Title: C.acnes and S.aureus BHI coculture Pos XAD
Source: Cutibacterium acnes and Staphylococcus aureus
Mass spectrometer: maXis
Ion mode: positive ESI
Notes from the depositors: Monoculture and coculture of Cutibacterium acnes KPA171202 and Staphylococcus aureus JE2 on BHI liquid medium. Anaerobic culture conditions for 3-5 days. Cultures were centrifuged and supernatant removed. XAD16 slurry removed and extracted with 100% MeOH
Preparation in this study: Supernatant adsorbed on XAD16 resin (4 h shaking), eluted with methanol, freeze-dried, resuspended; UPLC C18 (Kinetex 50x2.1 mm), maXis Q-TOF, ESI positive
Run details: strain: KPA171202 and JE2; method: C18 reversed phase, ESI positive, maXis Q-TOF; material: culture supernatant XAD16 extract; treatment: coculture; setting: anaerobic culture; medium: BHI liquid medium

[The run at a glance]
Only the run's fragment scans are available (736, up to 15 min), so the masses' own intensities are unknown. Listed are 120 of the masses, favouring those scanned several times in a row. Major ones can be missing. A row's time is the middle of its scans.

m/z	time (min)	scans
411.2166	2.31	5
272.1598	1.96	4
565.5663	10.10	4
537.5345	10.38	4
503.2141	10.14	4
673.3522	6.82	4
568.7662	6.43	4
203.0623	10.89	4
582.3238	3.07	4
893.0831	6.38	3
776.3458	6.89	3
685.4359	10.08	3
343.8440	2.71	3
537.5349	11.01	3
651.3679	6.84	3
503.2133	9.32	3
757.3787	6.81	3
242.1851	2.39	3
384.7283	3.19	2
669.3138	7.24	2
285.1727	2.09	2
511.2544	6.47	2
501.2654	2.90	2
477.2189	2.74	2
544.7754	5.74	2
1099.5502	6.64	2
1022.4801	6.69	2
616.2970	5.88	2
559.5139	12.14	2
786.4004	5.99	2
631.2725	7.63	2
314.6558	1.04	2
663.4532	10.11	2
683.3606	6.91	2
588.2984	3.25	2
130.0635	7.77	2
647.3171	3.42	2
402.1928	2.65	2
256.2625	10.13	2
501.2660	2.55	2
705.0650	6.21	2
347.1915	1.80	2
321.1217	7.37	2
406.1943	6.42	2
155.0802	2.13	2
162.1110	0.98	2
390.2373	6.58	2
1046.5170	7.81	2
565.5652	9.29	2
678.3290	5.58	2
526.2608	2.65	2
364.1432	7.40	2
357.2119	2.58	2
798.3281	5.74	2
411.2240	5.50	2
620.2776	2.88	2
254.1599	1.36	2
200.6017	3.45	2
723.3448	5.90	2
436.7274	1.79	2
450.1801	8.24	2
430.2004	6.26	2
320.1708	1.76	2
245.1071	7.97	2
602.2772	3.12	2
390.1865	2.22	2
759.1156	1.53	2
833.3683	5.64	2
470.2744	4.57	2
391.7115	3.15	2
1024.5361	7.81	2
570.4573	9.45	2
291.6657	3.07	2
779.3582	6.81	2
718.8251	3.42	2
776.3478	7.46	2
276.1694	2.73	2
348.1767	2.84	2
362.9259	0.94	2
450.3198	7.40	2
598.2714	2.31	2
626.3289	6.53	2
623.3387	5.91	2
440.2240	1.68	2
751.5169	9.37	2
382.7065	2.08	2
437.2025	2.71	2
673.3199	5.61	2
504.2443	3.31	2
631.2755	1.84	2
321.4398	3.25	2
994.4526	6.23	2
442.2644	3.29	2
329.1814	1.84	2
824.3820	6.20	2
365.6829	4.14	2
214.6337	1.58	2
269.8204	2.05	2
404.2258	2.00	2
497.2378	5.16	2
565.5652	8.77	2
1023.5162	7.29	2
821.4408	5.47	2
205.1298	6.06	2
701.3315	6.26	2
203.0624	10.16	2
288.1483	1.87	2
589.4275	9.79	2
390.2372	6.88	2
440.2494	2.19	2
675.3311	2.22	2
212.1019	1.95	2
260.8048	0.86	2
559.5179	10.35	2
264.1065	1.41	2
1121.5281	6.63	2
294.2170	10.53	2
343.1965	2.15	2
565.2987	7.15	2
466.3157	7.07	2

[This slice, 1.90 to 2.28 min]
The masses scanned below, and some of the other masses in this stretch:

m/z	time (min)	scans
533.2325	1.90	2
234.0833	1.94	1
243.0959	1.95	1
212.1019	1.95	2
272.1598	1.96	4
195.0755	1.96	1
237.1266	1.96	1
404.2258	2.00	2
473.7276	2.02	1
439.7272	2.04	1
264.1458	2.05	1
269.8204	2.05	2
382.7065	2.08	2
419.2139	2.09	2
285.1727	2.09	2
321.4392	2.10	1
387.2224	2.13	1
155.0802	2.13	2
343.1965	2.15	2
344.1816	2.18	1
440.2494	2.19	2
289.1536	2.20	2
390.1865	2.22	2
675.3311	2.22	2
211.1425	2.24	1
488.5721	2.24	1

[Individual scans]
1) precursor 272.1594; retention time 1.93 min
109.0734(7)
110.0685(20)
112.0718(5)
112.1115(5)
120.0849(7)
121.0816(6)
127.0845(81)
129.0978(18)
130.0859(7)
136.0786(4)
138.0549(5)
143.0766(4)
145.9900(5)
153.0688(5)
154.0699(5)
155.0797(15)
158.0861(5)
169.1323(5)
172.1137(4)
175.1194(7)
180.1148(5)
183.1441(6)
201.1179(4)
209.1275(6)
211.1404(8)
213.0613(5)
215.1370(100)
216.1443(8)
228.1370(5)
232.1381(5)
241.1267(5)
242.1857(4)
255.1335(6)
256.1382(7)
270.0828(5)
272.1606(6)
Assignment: Ion formula C12H22N3O4+; adduct and structure open. A better scan would help confirm this.

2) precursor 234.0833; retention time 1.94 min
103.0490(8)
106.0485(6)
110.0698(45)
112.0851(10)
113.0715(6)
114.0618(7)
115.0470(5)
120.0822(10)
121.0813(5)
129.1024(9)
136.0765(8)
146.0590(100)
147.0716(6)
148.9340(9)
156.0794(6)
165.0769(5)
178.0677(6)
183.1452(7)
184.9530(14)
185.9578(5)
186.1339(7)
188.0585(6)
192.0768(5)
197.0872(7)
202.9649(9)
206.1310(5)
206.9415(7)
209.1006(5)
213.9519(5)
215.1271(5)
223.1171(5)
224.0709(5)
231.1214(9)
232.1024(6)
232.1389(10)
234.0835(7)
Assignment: Likely inorganic or metal-containing ion. A better scan would help confirm this. Estimated probability 0.77.

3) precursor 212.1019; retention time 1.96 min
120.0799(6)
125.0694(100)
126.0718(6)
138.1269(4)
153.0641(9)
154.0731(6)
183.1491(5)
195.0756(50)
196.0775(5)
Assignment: Tentative composition C9H14N3O3+. This ion alone may not settle the call. Some main peaks are unassigned, so the spectrum may be mixed.

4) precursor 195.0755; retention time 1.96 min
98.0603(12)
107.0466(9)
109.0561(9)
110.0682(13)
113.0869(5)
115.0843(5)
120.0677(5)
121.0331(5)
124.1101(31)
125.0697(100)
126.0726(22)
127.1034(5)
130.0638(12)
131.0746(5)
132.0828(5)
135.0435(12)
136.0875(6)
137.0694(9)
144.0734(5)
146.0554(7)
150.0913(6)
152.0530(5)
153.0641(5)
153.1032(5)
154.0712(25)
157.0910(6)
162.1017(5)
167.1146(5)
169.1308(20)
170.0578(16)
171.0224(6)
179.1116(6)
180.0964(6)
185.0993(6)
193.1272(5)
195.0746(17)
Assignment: Tentative composition C9H11N2O3+. A better scan would help confirm this.

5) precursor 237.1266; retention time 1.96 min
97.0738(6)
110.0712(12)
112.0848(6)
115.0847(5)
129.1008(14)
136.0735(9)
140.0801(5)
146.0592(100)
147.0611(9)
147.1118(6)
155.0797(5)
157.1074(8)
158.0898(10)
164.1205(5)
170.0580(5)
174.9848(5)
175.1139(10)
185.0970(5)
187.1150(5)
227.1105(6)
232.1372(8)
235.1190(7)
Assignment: Fragments with one fitting formula: 147.1118 C6H15N2O2+.

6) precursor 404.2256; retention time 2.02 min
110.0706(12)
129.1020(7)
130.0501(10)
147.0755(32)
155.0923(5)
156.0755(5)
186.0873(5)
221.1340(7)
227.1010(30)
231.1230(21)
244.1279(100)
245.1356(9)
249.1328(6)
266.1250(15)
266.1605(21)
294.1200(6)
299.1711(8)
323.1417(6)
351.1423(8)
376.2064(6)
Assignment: Fragments with one fitting formula: 147.0755 C5H11N2O3+, 130.0501 C5H8NO3+, 129.1020 C6H13N2O+, 110.0706 C5H8N3+.

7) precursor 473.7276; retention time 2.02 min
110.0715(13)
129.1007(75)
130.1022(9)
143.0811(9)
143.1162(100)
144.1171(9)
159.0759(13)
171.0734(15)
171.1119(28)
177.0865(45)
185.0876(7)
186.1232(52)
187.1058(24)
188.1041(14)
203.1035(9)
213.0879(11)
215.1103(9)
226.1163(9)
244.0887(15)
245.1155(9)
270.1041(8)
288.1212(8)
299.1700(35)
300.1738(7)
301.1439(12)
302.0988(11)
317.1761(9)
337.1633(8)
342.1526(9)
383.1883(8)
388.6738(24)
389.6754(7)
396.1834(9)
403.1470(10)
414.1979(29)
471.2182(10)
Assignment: Fragments with one fitting formula: 159.0759 C6H11N2O3+, 143.0811 C6H11N2O2+.

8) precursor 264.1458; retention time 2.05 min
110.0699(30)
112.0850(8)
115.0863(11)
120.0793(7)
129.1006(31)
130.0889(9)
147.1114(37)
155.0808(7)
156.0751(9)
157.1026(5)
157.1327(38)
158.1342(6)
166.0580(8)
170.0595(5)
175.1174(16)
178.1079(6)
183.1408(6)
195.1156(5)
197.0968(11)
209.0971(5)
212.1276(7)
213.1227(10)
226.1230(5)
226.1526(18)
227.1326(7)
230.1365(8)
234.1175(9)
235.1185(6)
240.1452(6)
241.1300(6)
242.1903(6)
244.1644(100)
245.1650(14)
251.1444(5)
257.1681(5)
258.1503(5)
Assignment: Fragments with one fitting formula: 147.1114 C6H15N2O2+, 115.0863 C5H11N2O+.

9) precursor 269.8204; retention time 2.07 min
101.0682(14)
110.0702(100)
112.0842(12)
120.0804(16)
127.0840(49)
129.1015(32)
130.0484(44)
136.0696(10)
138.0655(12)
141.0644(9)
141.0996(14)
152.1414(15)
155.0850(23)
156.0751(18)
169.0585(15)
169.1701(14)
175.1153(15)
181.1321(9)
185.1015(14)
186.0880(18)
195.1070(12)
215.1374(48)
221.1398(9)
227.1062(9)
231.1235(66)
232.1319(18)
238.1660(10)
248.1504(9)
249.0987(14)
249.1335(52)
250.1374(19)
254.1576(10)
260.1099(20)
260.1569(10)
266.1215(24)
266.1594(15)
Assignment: Unassigned.

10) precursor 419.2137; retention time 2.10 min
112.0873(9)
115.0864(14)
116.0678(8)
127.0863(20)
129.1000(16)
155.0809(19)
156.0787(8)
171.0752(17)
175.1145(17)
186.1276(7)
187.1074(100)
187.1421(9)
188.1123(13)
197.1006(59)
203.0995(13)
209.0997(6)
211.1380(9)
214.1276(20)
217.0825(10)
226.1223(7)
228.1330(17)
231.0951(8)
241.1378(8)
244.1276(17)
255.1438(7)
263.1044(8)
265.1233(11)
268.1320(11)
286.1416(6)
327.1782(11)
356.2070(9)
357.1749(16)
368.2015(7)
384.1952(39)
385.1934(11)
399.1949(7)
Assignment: Fragments with one fitting formula: 171.0752 C7H11N2O3+, 115.0864 C5H11N2O+.

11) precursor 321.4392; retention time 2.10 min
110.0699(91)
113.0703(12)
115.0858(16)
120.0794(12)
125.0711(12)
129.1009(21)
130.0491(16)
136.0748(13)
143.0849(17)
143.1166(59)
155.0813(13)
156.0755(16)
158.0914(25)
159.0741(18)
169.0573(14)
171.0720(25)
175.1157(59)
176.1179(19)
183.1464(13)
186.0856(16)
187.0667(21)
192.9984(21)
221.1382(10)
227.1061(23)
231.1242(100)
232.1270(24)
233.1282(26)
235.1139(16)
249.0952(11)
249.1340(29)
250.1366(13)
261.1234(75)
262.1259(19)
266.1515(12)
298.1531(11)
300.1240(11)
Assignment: Fragments with one fitting formula: 115.0858 C5H11N2O+, 113.0703 C5H9N2O+.

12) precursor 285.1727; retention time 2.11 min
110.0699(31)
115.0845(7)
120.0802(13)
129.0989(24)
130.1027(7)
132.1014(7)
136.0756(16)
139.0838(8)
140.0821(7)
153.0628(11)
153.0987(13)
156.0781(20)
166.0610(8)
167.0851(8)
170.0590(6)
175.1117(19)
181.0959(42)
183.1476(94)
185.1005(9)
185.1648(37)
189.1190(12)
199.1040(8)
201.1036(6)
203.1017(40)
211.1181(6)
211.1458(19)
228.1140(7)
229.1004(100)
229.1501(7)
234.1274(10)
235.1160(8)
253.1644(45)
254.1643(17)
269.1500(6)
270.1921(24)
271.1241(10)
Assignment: Fragments with one fitting formula: 136.0756 C8H10NO+, 120.0802 C8H10N+. Often a marker: 136.0756 (tyrosine immonium); isomers are possible.

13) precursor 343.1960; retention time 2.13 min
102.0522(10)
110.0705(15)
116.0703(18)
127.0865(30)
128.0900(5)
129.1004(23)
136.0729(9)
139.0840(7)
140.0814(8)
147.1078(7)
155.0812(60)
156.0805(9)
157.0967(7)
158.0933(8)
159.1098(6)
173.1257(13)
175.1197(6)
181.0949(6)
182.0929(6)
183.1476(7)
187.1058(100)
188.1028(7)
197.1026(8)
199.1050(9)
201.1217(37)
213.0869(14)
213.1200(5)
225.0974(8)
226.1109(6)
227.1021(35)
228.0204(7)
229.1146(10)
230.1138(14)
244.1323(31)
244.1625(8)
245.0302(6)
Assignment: C15H27N4O5+; most likely C15H26N4O5 as [M+H]+. No structure assigned. Estimated probability 0.94. Likely class: Polypeptides.
Assigned peaks:
110.0705 C5H8N3+
116.0703 C5H10NO2+
127.0865 C6H11N2O+
140.0814 C6H10N3O+
155.0812 C7H11N2O2+
156.0805 C11H10N+
157.0967 C7H13N2O2+
183.1476 C10H19N2O+
188.1028 C7H14N3O3+
197.1026 C8H13N4O2+
201.1217 C9H17N2O3+
213.0869 C9H13N2O4+
213.1200 C5H17N4O5+
225.0974 C9H13N4O3+
227.1021 C10H15N2O4+
244.1323 C13H16N4O+•
Ranked candidates for C15H26N4O5 [M+H]+:
CC(NC(=O)C1CCCN1C(=O)CNC(=O)C(N)C(C)C)C(=O)O (in silico), p=0.12
none of these, p=0.88

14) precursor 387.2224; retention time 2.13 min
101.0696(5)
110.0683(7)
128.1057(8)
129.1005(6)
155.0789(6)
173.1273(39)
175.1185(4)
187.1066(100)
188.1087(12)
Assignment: Tentative composition C17H31N4O6+. Estimated probability 0.56.
Assigned peaks:
101.0696 C4H9N2O+
128.1057 C7H14NO+
173.1273 C8H17N2O2+
175.1185 C6H15N4O2+
187.1066 C8H15N2O3+

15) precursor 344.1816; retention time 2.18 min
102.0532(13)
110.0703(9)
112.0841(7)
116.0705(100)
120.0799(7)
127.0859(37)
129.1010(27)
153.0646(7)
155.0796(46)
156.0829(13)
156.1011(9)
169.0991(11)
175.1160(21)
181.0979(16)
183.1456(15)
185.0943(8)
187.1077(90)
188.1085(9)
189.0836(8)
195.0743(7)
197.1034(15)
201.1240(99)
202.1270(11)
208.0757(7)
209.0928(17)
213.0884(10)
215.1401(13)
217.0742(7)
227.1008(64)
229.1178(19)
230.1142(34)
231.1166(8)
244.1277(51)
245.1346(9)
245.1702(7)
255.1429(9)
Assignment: Tentative composition C15H26N3O6+. Estimated probability 0.87.
Assigned peaks:
110.0703 C5H8N3+
116.0705 C5H10NO2+
120.0799 C8H10N+
127.0859 C6H11N2O+
129.1010 C6H13N2O+
153.0646 C7H9N2O2+
156.1011 C8H14NO2+
187.1077 C8H15N2O3+
197.1034 C10H15NO3+•
201.1240 C9H17N2O3+
209.0928 C13H11N3+•
213.0884 C12H11N3O+•
215.1401 C13H17N3+•
227.1008 C10H15N2O4+
229.1178 C10H17N2O4+
244.1277 C10H18N3O4+

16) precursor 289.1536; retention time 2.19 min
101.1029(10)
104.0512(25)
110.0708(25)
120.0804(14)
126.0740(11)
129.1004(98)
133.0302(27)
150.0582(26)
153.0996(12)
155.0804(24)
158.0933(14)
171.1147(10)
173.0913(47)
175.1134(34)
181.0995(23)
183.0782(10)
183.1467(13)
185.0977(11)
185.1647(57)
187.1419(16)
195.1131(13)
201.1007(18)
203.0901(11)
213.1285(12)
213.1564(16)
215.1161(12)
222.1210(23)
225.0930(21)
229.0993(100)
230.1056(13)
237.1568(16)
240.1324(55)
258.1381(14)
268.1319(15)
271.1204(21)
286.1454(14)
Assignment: Fragments with one fitting formula: 120.0804 C8H10N+.

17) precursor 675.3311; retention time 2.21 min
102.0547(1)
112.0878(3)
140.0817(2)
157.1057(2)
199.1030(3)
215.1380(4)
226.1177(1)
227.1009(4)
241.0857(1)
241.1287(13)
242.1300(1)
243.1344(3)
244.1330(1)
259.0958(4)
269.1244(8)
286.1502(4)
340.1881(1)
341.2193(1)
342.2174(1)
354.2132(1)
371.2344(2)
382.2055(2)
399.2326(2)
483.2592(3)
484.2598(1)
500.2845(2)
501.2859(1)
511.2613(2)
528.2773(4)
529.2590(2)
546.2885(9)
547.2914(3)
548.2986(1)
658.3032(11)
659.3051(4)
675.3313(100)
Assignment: C27H47N8O12+; most likely C27H46N8O12 as [M+H]+. No structure assigned. Estimated probability 0.86.
Assigned peaks:
102.0547 C4H8NO2+
140.0817 C6H10N3O+
199.1030 C4H15N4O5+
215.1380 C10H19N2O3+
226.1177 C10H16N3O3+
227.1009 C10H15N2O4+
241.0857 C15H13O3+
244.1330 C15H18NO2+
342.2174 C20H28N3O2+
658.3032 C27H44N7O12+ (loss of NH3)
675.3313 C27H47N8O12+ (precursor)
Ranked candidates for C27H46N8O12 [M+H]+:
CC(C)CC(NC(=O)C(CCC(=O)O)NC(=O)C(N)CCCN=C(N)N)C(=O)NC(CCC(=O)O)C(=O)NC(CCC(=O)O)C(=O)O, p=0.16
CCC(C)C(NC(=O)C(CCC(=O)O)NC(=O)C(N)CCCNC(=N)N)C(=O)NC(CCC(=O)O)C(=O)NC(CCC(=O)O)C(=O)O (in silico), p=0.05
none of these, p=0.79

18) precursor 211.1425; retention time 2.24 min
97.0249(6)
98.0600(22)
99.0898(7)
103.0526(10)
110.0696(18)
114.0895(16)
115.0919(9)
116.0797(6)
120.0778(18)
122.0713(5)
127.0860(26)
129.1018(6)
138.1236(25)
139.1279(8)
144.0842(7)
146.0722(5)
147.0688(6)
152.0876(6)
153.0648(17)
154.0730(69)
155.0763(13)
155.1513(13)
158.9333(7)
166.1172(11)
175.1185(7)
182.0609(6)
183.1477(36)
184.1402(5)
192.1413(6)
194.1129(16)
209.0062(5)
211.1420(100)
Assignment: Tentatively Cyclo(proline-leucine), CC(C)CC1NC(=O)C2CCCN2C1=O or a related isomer (C11H18N2O2, [M+H]+).

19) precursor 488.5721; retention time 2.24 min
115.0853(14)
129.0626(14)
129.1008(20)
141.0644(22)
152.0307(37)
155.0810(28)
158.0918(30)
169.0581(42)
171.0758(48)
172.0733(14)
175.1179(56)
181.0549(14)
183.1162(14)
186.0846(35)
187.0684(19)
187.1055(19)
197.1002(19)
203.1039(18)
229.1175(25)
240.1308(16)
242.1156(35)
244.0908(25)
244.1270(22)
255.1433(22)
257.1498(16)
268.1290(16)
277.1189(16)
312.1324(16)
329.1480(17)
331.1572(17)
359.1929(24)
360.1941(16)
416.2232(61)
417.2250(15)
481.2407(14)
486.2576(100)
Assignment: Fragments with one fitting formula: 171.0758 C7H11N2O3+, 115.0853 C5H11N2O+.

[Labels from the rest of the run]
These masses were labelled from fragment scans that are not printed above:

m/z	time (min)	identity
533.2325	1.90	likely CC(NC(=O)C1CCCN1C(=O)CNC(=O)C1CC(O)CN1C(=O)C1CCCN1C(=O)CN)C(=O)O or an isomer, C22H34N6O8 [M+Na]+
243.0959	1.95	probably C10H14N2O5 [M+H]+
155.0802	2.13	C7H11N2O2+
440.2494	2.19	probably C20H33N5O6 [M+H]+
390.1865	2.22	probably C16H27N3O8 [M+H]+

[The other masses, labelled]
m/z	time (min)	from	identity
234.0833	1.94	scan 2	probably an inorganic or metal-containing ion
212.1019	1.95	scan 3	tentatively C9H14N3O3+ (the spectrum may be mixed)
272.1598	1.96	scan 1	probably C12H22N3O4+
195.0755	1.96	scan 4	tentatively C9H11N2O3+
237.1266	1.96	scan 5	unknown
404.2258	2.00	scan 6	unknown
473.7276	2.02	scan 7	unknown
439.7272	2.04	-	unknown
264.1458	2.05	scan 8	unknown
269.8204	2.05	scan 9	unknown
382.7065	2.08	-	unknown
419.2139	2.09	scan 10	unknown
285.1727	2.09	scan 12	unknown
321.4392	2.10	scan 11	unknown
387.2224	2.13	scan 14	tentatively C17H31N4O6+
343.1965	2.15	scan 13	probably C15H26N4O5 [M+H]+
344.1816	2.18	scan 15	tentatively C15H26N3O6+
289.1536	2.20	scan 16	unknown
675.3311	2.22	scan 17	probably C27H46N8O12 [M+H]+
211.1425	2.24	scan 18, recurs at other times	tentatively Cyclo(proline-leucine) or an isomer, C11H18N2O2 [M+H]+ (perhaps background, or a peak's tail)
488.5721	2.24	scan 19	unknown